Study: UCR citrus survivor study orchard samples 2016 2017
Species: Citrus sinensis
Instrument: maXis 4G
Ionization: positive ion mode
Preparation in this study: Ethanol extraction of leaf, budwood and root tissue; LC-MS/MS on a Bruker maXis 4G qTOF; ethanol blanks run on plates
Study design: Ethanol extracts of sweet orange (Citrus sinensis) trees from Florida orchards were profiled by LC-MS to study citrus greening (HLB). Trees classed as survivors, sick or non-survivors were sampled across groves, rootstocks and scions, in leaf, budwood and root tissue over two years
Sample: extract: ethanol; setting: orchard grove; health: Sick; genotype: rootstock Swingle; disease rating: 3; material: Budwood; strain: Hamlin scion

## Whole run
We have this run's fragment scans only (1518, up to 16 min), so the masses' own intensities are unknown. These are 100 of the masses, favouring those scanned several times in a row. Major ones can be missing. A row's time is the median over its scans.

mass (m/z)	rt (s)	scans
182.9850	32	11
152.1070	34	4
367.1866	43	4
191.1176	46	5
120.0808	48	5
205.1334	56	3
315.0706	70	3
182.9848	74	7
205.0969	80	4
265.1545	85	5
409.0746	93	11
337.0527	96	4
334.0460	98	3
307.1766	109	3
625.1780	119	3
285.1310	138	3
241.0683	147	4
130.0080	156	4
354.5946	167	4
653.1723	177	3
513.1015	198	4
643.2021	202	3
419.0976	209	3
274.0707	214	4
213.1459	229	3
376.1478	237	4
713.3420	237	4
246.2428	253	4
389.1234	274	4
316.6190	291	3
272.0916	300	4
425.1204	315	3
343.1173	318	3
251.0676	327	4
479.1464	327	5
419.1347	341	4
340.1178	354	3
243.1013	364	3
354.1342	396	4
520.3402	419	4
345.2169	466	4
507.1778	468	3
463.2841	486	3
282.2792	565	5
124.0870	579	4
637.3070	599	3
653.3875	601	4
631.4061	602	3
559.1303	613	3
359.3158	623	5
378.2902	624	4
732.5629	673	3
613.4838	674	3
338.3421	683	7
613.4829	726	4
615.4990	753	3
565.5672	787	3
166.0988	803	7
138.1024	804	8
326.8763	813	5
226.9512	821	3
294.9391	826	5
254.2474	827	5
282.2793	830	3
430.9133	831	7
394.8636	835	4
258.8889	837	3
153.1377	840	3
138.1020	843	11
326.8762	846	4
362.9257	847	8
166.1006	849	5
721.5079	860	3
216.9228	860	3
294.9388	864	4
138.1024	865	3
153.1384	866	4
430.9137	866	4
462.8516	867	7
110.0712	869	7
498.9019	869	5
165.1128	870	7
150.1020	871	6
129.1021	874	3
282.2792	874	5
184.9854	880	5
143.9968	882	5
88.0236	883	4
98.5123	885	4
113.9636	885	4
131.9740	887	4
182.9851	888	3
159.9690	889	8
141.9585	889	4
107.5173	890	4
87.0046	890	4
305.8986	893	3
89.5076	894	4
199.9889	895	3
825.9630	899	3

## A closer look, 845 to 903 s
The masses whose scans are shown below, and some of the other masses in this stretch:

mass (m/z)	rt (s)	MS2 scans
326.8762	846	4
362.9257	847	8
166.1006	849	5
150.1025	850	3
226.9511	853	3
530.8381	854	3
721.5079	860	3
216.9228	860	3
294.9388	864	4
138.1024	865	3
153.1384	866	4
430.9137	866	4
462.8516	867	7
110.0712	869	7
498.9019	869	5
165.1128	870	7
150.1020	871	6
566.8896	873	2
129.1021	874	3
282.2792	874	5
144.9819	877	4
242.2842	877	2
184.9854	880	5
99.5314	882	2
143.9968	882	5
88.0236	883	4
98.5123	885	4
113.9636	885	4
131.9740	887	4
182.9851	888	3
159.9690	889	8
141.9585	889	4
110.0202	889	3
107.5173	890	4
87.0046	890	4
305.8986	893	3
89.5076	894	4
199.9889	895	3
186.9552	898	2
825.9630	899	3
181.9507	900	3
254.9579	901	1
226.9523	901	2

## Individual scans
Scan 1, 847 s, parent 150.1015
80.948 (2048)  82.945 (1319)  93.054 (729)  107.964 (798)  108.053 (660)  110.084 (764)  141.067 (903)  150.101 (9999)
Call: Best ion formula, uncertain: C8H12N3+. A better scan would help confirm this.

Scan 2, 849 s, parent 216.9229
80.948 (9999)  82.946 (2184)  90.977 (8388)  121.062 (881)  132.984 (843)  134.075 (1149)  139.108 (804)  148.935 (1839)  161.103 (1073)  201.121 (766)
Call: Probably not a sample metabolite as such: salt cluster ion, C2O2ClF3Na3+. Estimated probability 0.97.

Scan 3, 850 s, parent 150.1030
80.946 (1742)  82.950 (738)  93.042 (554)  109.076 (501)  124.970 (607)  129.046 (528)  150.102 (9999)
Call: Best ion formula, uncertain: C8H12N3+. A better scan would help confirm this.

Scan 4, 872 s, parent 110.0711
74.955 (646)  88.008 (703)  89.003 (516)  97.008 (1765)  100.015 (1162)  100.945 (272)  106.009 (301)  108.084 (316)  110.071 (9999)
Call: Composition C5H8N3+; not identified further. A better scan would help confirm this.

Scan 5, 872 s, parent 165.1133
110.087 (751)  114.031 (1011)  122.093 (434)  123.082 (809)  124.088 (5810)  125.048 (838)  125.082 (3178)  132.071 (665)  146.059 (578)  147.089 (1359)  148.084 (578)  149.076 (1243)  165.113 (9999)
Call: Best ion formula, uncertain: C8H13N4+. Estimated probability 0.72.

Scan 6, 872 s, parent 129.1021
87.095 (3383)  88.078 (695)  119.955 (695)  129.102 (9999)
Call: Composition C6H13N2O+; not identified further. A better scan would help confirm this.

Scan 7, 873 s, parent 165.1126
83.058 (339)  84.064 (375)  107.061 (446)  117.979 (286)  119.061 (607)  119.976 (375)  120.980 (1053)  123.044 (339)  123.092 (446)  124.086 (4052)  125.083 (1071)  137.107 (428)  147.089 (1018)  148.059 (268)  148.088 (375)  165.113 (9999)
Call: Composition C8H13N4+; not identified further. A better scan would help confirm this. Estimated probability 0.90.

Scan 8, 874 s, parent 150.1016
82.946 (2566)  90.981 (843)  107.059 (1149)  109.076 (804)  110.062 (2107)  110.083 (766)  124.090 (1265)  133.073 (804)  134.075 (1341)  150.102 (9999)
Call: Best ion formula, uncertain: C8H12N3+. A better scan would help confirm this.

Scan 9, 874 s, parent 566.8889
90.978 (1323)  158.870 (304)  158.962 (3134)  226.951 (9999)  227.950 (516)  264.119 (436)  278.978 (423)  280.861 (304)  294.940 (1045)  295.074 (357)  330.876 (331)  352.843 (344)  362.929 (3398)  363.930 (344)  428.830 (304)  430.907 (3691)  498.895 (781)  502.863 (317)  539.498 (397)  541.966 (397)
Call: Reads as salt cluster ion. Estimated probability 0.80.

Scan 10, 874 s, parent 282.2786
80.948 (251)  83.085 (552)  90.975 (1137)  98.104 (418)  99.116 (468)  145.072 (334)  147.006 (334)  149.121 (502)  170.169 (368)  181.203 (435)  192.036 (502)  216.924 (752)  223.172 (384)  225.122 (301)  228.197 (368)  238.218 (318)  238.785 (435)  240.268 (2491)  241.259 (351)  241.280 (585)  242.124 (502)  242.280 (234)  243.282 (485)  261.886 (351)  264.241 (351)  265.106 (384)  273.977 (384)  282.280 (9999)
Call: Best ion formula, uncertain: C18H36NO+.

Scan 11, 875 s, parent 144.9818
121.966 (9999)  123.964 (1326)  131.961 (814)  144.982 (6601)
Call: Reads as inorganic or metal-containing ion. Estimated probability 0.80.

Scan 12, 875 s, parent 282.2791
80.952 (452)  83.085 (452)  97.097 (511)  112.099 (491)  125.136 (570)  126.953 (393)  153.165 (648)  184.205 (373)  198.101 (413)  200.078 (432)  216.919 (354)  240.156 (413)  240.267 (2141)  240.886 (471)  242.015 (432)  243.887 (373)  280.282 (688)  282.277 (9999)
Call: Best ion formula, uncertain: C18H36NO+.

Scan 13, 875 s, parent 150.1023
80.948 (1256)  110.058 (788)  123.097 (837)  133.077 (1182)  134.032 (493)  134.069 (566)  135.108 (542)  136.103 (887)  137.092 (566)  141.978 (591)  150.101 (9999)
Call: Best ion formula, uncertain: C8H12N3+. A better scan would help confirm this.

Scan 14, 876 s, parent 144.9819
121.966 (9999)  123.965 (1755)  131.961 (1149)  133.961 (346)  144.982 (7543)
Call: Reads as inorganic or metal-containing ion. Estimated probability 0.80.

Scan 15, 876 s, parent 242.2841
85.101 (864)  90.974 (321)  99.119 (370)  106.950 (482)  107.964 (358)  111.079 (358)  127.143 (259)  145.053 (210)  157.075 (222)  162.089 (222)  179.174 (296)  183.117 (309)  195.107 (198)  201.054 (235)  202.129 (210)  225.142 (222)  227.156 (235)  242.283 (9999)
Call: Composition C16H36N+; not identified further.

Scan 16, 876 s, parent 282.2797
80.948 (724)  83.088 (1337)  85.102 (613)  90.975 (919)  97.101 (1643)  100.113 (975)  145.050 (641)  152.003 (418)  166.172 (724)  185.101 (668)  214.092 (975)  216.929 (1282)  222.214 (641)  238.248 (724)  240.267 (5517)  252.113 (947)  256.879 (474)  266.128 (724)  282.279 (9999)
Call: Likely formula C18H35NO ([M+H]+, ion C18H36NO+).

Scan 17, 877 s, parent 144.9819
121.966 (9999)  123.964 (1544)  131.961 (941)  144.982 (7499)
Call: Reads as inorganic or metal-containing ion. Estimated probability 0.80.

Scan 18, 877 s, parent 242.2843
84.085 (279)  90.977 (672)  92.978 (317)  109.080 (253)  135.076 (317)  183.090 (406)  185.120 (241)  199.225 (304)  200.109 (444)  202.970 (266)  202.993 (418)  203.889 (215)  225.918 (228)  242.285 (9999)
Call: Best ion formula, uncertain: C16H36N+.

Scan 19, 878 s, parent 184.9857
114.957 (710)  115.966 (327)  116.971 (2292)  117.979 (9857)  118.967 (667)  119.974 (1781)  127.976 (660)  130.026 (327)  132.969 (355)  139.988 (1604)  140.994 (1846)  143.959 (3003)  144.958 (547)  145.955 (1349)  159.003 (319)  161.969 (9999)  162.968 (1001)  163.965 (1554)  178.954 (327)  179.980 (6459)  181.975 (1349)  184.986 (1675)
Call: Reads as inorganic or metal-containing ion. Estimated probability 0.80.

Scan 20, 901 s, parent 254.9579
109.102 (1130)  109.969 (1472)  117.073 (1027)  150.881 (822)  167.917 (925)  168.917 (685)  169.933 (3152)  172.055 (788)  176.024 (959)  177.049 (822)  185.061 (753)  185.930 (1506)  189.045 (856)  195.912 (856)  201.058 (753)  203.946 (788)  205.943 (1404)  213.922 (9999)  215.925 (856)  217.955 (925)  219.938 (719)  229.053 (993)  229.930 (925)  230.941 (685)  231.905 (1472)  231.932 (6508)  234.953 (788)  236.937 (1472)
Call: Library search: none. Formula: undetermined.

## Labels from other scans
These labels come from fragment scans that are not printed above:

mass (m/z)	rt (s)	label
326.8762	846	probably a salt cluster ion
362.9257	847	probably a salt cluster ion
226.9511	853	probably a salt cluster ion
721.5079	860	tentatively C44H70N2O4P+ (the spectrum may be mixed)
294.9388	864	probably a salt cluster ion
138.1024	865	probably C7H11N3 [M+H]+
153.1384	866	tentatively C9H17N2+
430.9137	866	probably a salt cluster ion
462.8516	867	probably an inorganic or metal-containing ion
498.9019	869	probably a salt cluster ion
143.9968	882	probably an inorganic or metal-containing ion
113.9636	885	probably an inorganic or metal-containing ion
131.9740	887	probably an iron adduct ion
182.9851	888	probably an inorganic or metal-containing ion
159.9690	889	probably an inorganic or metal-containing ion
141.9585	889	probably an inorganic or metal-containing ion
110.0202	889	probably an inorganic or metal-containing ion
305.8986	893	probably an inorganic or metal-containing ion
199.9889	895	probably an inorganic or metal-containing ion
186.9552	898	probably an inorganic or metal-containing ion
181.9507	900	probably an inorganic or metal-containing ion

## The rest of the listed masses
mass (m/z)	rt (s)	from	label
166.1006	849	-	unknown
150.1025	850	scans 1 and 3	tentatively C8H12N3+
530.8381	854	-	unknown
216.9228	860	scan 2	probably a salt cluster ion
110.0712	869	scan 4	probably C5H8N3+
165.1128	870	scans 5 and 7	tentatively C8H13N4+
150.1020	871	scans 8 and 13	tentatively C8H12N3+
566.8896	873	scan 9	probably a salt cluster ion
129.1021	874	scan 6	probably C6H13N2O+
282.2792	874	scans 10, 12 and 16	probably C18H35NO [M+H]+
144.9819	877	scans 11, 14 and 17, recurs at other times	probably an inorganic or metal-containing ion (perhaps background, or a peak's tail)
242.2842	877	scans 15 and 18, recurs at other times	probably C16H36N+ (perhaps background, or a peak's tail)
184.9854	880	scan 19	probably an inorganic or metal-containing ion
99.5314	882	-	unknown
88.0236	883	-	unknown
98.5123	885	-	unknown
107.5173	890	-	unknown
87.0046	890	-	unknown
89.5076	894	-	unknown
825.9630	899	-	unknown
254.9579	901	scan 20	unknown
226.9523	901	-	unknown